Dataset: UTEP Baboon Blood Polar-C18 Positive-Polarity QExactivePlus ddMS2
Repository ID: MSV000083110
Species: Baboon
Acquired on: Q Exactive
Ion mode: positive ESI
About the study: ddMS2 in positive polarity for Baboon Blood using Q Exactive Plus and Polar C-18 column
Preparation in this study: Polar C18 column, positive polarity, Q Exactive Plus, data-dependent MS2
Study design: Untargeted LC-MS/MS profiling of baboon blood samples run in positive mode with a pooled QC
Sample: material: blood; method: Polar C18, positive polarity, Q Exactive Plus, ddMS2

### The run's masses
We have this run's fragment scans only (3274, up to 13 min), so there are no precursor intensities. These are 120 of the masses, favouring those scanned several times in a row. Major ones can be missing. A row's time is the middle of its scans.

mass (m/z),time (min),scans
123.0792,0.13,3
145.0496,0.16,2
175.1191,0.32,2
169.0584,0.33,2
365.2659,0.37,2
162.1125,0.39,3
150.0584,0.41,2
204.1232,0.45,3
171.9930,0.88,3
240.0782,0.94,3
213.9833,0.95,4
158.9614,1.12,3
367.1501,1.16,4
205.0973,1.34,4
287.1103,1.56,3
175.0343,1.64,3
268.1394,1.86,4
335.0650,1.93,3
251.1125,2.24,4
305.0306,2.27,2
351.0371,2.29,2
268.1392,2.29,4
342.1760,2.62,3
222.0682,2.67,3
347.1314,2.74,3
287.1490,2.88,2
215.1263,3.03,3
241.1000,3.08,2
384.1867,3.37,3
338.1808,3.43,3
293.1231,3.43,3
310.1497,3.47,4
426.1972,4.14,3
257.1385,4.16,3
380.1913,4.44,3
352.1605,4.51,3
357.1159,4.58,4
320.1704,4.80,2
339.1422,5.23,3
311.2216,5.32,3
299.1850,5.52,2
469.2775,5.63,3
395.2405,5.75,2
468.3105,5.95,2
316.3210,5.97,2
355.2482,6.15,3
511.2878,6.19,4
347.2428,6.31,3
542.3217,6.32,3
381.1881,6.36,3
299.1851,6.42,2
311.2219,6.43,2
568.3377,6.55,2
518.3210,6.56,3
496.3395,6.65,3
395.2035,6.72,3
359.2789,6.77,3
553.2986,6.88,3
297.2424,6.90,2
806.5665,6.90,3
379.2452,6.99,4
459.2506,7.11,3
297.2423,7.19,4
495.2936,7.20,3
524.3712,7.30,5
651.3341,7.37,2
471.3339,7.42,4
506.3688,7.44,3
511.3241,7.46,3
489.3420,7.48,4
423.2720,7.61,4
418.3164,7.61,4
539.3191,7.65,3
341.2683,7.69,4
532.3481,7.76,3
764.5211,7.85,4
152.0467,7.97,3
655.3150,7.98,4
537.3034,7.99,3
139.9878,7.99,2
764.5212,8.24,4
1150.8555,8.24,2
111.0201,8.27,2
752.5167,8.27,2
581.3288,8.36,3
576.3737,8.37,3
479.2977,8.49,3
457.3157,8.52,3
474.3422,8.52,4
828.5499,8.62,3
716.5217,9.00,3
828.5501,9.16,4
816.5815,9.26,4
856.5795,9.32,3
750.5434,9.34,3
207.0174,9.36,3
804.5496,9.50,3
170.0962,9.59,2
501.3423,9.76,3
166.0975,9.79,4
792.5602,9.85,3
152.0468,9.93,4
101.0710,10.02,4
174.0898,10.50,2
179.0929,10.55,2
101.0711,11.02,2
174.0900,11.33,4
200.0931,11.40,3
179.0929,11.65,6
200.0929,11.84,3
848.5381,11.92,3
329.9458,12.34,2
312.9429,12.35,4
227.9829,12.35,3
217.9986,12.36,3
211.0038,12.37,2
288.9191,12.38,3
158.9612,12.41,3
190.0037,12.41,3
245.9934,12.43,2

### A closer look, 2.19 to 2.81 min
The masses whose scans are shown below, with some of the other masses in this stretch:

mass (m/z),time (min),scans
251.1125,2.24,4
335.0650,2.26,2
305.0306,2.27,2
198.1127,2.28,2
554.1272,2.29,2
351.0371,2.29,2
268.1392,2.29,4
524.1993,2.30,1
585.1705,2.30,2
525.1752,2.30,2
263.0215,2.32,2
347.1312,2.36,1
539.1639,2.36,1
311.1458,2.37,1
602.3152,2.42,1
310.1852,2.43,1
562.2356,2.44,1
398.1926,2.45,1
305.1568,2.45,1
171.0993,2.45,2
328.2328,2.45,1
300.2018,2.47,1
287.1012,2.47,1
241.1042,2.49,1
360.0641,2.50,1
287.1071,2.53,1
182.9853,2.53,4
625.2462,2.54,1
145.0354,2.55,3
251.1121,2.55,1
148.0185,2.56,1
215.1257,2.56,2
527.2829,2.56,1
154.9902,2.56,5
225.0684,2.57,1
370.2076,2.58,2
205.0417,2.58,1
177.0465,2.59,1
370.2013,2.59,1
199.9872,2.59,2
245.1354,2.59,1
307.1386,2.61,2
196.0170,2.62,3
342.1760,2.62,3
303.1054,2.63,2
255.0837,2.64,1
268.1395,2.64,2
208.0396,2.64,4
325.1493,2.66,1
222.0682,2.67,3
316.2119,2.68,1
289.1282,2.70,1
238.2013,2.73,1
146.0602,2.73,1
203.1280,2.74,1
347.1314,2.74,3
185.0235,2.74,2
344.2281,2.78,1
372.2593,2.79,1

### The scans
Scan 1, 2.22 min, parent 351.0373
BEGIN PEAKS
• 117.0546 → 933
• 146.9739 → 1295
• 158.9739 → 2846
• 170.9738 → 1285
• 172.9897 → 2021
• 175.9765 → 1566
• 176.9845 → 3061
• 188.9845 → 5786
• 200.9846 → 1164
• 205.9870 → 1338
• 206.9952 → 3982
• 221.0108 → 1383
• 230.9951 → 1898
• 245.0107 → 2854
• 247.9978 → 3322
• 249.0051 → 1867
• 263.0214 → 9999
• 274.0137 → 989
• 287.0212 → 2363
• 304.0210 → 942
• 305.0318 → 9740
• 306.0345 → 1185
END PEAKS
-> Neutral losses: CH2O2 to 305.0318, CH2O2 + H2O to 287.0212, C6H10O5 to 188.9845, C6H12O6 to 170.9738. Low-mass fragments fit 117.0546 C5H9O3+. No formula scored well. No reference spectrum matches.

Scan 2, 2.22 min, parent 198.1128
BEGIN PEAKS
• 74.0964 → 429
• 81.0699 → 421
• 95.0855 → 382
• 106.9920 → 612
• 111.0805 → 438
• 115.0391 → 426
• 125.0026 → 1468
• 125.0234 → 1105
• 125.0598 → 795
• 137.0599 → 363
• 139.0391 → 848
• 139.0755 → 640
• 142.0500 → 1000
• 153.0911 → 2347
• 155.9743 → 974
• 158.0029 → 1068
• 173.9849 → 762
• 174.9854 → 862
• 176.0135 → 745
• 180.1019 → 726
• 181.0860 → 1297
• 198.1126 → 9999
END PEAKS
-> Ion formula probably C10H16NO3+. (p = 0.76).
Peaks:
  198.1126 precursor
  181.0860 C10H13O3+
  180.1019 C10H14NO2+
  153.0911 C9H13O2+
  142.0500 C6H8NO3+
  139.0755 C8H11O2+
  139.0391 C7H7O3+
  137.0599 C8H9O2+
  125.0598 C7H9O2+
  125.0234 C6H5O3+
  115.0391 C5H7O3+
  111.0805 C7H11O+
  95.0855 C7H11+
  81.0699 C6H9+
  74.0964 C4H12N+

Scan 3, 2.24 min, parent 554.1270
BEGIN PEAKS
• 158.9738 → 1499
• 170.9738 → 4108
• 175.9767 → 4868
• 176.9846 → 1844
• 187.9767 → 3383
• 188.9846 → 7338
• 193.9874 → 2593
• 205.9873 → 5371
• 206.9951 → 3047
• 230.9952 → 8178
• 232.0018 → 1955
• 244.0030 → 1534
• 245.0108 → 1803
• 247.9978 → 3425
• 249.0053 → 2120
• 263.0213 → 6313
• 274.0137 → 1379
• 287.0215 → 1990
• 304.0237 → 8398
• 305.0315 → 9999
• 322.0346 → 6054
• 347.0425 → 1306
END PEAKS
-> No formula scored well. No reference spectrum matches.

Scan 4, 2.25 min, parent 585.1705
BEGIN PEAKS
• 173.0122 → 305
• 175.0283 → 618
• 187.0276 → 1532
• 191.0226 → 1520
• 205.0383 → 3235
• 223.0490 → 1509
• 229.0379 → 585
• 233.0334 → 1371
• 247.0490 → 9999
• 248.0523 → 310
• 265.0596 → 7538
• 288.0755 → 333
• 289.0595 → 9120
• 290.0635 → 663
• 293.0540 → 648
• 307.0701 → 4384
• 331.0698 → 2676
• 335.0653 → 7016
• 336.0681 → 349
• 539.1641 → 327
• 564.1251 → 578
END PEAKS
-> Ranked ion formulas (unconfirmed): C24H35NaO13P+ 0.11. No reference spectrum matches.

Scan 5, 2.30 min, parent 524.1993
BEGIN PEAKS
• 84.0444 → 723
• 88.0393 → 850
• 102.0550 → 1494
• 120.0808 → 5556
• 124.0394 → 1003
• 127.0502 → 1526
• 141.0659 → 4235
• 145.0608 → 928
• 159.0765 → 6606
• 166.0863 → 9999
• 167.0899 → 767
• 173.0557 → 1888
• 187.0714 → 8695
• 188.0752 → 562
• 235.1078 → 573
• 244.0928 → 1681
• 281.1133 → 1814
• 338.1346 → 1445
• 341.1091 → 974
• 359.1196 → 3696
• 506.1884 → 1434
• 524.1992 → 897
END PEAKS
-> Ion C22H30N5O10+, likely [M+H]+ of C22H29N5O10; structure open. (p = 0.97).
Peaks:
  524.1992 precursor
  506.1884 C22H28N5O9+
  359.1196 C13H19N4O8+
  341.1091 C13H17N4O7+
  338.1346 C15H20N3O6+
  281.1133 C13H17N2O5+
  244.0928 C9H14N3O5+
  235.1078 C12H15N2O3+
  187.0714 C7H11N2O4+
  173.0557 C6H9N2O4+
  166.0863 C9H12NO2+
  159.0765 C6H11N2O3+
  145.0608 C5H9N2O3+
  141.0659 C6H9N2O2+
  127.0502 C5H7N2O2+
  124.0394 C6H6NO2+
  120.0808 C8H10N+
  102.0550 C4H8NO2+
  88.0393 C3H6NO2+
  84.0444 C4H6NO+

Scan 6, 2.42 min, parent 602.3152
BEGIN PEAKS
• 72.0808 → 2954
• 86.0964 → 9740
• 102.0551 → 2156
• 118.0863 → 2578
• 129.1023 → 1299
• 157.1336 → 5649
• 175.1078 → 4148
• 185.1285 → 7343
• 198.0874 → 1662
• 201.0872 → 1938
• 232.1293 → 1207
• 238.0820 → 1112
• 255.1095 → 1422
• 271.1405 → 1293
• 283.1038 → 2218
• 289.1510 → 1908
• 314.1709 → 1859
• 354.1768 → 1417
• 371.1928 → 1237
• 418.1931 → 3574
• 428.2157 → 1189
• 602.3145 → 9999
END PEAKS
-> Ion C25H44N7O10+, likely [M+H]+ of C25H43N7O10; structure open. (p = 0.98).
Peaks:
  602.3145 precursor
  418.1931 C16H28N5O8+
  314.1709 C14H24N3O5+
  289.1510 C11H21N4O5+
  283.1038 C11H15N4O5+
  271.1405 C11H19N4O4+
  255.1095 C10H15N4O4+
  238.0820 C10H12N3O4+
  232.1293 C9H18N3O4+
  201.0872 C8H13N2O4+
  198.0874 C8H12N3O3+
  185.1285 C9H17N2O2+
  175.1078 C7H15N2O3+
  157.1336 C8H17N2O+
  129.1023 C6H13N2O+
  118.0863 C5H12NO2+
  102.0551 C4H8NO2+
  86.0964 C5H12N+
  72.0808 C4H10N+
Possible structures for C25H43N7O10 [M+H]+ (probability):
  CC(C)CC(N)C(=O)NC(C)C(=O)NC(CCC(=O)O)C(=O)NCC(=O)NCC(=O)NCC(=O)NC(C(=O)O)C(C)C (in silico) 0.11
  other 0.89

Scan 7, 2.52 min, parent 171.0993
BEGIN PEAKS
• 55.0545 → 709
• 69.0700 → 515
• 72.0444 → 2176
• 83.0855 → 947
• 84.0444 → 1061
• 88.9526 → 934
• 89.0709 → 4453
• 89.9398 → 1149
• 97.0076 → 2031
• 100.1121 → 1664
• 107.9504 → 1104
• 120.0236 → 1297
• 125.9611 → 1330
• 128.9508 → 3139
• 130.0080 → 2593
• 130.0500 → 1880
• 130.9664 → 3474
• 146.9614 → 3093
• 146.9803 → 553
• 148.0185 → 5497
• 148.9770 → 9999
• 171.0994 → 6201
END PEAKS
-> Ion formula probably C7H16NaO3+. Another ion of the same compound would help confirm this. Much of the strong signal is not assigned to this ion.

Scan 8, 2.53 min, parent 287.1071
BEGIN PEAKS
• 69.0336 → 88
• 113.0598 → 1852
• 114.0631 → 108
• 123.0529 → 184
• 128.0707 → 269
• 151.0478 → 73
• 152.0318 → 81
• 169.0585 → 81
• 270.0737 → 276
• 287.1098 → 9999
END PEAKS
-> Low-mass fragments fit 128.0707 C6H10NO2+, 113.0598 C6H9O2+. No formula scored well. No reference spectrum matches.

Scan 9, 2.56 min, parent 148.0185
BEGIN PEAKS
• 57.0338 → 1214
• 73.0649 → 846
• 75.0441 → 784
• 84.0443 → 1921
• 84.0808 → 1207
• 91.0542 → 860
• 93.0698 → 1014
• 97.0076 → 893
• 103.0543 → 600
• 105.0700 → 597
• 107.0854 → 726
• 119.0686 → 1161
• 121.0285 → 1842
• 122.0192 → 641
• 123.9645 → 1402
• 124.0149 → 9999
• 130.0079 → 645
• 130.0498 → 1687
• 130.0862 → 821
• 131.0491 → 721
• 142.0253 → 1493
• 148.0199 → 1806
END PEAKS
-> Low-mass fragments fit 75.0441 C3H7O2+, 57.0338 C3H5O+. No formula scored well. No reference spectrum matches.

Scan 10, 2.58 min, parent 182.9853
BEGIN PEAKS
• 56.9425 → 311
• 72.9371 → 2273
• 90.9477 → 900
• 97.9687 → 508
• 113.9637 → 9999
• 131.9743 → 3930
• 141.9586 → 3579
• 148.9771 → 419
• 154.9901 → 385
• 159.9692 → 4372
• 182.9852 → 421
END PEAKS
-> Reads as inorganic or metal-containing ion. (p = 0.80)

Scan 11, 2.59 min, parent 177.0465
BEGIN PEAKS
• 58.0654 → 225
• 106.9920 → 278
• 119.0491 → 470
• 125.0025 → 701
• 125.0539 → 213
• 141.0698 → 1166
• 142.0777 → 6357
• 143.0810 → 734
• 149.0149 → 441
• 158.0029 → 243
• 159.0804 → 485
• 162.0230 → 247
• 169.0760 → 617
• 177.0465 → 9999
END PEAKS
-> The ion is C11H10Cl+. Possibly formed in the source. (p = 0.96).
Peaks:
  177.0465 precursor
  149.0149 C9H6Cl+
  142.0777 C11H10+•
  141.0698 C11H9+

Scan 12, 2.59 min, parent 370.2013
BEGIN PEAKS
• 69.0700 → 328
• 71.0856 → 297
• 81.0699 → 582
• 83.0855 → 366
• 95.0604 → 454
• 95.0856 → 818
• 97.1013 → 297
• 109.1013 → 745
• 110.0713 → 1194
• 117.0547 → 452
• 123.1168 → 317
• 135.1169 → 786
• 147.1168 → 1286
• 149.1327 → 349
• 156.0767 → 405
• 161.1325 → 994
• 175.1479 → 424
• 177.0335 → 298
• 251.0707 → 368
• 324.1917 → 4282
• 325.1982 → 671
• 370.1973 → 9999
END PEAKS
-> Low-mass fragments fit 161.1325 C12H17+, 156.0767 C6H10N3O2+, 149.1327 C11H17+, 147.1168 C11H15+, 135.1169 C10H15+, 123.1168 C9H15+, 117.0547 C5H9O3+, 110.0713 C5H8N3+, 109.1013 C8H13+, 97.1013 C7H13+, 95.0856 C7H11+, 95.0604 C5H7N2+, 83.0855 C6H11+, 81.0699 C6H9+, 71.0856 C5H11+, 69.0700 C5H9+. No formula scored well. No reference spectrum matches.

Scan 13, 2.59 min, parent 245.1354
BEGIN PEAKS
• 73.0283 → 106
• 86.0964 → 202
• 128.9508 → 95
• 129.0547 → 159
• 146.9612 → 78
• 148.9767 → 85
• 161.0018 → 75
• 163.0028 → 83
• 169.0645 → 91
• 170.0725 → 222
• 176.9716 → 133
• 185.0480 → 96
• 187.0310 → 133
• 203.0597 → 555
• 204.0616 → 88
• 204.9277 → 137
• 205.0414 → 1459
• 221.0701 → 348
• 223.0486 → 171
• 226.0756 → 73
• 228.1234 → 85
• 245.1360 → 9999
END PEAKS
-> Low-mass fragments fit 86.0964 C5H12N+. No formula scored well. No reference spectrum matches.

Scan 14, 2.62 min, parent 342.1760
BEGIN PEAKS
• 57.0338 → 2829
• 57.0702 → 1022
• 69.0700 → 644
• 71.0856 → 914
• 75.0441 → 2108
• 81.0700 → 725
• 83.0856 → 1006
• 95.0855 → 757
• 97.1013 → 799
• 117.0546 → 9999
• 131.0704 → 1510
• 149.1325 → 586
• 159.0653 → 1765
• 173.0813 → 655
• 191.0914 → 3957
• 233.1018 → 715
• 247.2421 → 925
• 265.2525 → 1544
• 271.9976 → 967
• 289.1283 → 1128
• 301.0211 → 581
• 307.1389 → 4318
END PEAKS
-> Ion C13H28NO9+, likely [M+NH4]+ of C13H24O9; structure open. (p = 0.95).
Peaks:
  307.1389 C13H23O8+
  289.1283 C13H21O7+
  233.1018 C10H17O6+
  191.0914 C8H15O5+
  173.0813 C8H13O4+
  159.0653 C7H11O4+
  149.1325 C11H17+
  131.0704 C6H11O3+
  117.0546 C5H9O3+
  97.1013 C7H13+
  95.0855 C7H11+
  83.0856 C6H11+
  81.0700 C6H9+
  75.0441 C3H7O2+
  71.0856 C5H11+
  69.0700 C5H9+
  57.0702 C4H9+
  57.0338 C3H5O+
Possible structures for C13H24O9 [M+NH4]+ (probability):
  CC(=O)OCC(O)COCC(O)COCC(O)COC(C)=O 0.26
  CC(=O)OCC(COCC(O)COCC(O)CO)OC(C)=O 0.07
  O=CCOC(CO)COCC(CO)OCC(CO)OCC=O 0.04
  other 0.63

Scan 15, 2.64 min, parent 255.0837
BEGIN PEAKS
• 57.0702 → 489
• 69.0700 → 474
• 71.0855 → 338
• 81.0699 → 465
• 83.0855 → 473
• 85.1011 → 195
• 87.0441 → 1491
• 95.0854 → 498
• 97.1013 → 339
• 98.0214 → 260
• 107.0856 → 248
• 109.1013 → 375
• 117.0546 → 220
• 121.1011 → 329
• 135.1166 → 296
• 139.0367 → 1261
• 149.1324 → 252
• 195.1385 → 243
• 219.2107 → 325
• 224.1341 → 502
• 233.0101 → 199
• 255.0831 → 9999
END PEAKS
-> Low-mass fragments fit 117.0546 C5H9O3+, 97.1013 C7H13+, 95.0854 C7H11+, 87.0441 C4H7O2+, 85.1011 C6H13+, 83.0855 C6H11+, 81.0699 C6H9+, 71.0855 C5H11+, 69.0700 C5H9+, 57.0702 C4H9+. No formula scored well. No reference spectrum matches.

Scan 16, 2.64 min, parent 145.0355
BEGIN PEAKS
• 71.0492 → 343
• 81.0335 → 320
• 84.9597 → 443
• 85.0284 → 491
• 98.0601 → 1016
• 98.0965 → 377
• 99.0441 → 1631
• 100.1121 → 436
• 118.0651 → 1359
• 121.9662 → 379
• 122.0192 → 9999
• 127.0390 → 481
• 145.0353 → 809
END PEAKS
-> Low-mass fragments fit 99.0441 C5H7O2+. No formula scored well. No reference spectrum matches.

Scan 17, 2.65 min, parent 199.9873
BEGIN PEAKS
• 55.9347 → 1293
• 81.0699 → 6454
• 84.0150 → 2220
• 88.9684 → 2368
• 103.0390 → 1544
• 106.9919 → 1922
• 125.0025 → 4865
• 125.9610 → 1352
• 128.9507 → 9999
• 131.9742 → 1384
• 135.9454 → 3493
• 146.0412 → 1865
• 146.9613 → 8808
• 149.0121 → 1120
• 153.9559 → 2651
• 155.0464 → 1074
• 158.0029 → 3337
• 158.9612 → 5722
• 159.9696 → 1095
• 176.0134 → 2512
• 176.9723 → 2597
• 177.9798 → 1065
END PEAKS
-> Likely iron adduct ion: FeC5H8N2O3+. A better scan would help confirm this. (p = 0.91)

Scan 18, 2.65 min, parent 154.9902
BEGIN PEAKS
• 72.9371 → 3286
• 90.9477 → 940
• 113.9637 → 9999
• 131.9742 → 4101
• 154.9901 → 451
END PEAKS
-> Reads as inorganic or metal-containing ion. (p = 0.80)

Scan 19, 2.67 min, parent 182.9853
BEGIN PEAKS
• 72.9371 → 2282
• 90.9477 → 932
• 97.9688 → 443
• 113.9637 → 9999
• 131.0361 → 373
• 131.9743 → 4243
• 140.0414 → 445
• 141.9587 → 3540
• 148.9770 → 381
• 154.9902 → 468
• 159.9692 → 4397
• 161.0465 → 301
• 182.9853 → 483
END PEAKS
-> Reads as inorganic or metal-containing ion. (p = 0.80)

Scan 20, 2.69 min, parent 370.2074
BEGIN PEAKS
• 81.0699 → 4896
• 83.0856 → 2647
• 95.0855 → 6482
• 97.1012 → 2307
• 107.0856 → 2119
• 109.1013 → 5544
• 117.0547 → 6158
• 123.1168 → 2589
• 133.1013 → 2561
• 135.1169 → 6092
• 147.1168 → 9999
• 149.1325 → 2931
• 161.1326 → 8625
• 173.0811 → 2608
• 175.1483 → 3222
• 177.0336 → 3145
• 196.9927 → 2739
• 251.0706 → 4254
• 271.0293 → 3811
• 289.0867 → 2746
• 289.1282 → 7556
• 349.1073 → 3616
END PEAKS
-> Ranked ion formulas (unconfirmed): C15H32NO9+ 0.58. Top candidate: [M+NH4]+ of C15H28O9. Assuming C15H32NO9+: fragments: 289.1282 C13H21O7+, 175.1483 C13H19+, 173.0811 C8H13O4+, 161.1326 C12H17+, 149.1325 C11H17+, 147.1168 C11H15+, 135.1169 C10H15+, 133.1013 C10H13+, 123.1168 C9H15+, 117.0547 C5H9O3+, 109.1013 C8H13+, 107.0856 C8H11+, 97.1012 C7H13+, 95.0855 C7H11+, 83.0856 C6H11+, 81.0699 C6H9+. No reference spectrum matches.

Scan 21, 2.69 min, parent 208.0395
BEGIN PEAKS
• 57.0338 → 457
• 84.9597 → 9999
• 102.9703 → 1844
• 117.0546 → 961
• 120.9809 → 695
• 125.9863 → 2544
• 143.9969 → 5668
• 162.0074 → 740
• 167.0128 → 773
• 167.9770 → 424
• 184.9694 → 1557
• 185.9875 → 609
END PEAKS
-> Reads as inorganic or metal-containing ion. (p = 0.80)

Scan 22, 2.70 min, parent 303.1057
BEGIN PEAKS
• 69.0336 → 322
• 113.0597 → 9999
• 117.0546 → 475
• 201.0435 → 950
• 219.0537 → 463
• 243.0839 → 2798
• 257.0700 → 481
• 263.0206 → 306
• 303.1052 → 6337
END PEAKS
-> Neutral losses: C2H4O2 to 243.0839. Low-mass fragments fit 113.0597 C6H9O2+. No formula scored well. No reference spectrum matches.

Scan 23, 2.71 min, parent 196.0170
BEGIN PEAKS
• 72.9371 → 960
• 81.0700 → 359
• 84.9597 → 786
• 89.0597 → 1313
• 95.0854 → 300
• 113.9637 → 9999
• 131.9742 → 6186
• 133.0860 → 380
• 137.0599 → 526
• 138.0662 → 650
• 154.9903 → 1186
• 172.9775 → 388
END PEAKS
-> Likely iron adduct ion: FeC6H10N3O+. (p = 0.73)

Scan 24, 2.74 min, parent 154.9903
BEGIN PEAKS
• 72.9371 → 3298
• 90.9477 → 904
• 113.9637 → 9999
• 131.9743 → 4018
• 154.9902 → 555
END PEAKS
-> Reads as inorganic or metal-containing ion. (p = 0.80)

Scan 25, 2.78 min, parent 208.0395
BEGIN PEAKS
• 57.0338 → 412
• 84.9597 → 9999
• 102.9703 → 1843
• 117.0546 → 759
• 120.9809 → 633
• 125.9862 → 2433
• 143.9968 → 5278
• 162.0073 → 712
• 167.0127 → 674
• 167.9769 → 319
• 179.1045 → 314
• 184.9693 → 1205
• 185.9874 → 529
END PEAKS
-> Reads as inorganic or metal-containing ion. (p = 0.80)

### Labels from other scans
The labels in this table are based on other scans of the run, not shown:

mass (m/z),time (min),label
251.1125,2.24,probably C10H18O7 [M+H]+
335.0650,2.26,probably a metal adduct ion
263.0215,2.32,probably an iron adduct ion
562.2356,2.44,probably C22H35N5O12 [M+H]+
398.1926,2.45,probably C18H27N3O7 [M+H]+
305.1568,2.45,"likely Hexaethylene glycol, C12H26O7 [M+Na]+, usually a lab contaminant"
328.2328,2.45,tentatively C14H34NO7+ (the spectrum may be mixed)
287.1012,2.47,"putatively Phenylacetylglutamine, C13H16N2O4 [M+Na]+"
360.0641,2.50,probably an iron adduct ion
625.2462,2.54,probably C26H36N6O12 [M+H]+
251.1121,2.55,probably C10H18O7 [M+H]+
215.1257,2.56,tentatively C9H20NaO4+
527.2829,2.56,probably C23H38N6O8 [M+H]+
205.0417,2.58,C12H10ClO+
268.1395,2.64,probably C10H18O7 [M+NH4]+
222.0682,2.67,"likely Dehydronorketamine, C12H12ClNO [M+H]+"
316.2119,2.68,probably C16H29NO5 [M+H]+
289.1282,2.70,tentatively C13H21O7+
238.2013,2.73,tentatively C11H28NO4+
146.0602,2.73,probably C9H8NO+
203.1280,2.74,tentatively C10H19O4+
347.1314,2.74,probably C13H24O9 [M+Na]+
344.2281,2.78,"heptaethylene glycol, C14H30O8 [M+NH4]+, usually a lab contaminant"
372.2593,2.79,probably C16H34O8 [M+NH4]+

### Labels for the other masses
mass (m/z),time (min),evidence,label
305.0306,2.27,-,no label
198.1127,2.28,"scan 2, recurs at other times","tentatively C10H16NO3+ (perhaps background, or a peak's tail)"
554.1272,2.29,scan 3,no label
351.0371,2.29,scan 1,no label
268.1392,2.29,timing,probably [M+NH4]+ of the molecule that gives 251.1125 (C10H18O7)
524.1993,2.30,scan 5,probably C22H29N5O10 [M+H]+
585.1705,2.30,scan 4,no label
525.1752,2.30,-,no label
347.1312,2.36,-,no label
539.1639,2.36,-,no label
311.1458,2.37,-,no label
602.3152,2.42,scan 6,probably C25H43N7O10 [M+H]+
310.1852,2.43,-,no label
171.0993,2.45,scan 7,tentatively C7H16NaO3+ (the spectrum may be mixed)
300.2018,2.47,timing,"probably [M+NH4]+ of the molecule that gives 305.1568 (likely Hexaethylene glycol), usually a lab contaminant"
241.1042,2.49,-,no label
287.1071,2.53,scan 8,no label
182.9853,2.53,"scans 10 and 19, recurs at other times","probably an inorganic or metal-containing ion (perhaps background, or a peak's tail)"
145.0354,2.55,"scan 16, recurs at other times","no label (perhaps background, or a peak's tail)"
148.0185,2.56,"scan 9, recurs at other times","no label (perhaps background, or a peak's tail)"
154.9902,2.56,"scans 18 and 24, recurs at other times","probably an inorganic or metal-containing ion (perhaps background, or a peak's tail)"
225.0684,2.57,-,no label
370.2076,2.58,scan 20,no label
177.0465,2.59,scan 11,probably C11H10Cl+
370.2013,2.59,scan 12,no label
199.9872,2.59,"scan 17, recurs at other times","probably an iron adduct ion (perhaps background, or a peak's tail)"
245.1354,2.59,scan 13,no label
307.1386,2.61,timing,probably [M+H-H2O]+ of the molecule that gives 342.1760 (C13H24O9)
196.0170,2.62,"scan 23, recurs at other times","probably an iron adduct ion (perhaps background, or a peak's tail)"
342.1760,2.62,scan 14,probably C13H24O9 [M+NH4]+
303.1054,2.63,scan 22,no label
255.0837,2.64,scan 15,no label
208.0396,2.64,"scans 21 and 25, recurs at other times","probably an inorganic or metal-containing ion (perhaps background, or a peak's tail)"
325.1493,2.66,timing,probably [M+H]+ of the molecule that gives 342.1760 (C13H24O9)
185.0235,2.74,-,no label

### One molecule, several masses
- At 2.24 min, 2 masses probably come from one molecule, C10H18O7: 251.1125 [M+H]+ and 268.1392 [M+NH4]+.
- At 2.45 min, 2 masses probably come from one molecule, likely Hexaethylene glycol (C12H26O7), usually a lab contaminant: 305.1568 [M+Na]+ and 300.2018 [M+NH4]+.
- At 2.62 min, 3 masses probably come from one molecule, C13H24O9: 342.1760 [M+NH4]+, 325.1493 [M+H]+ and 307.1386 [M+H-H2O]+.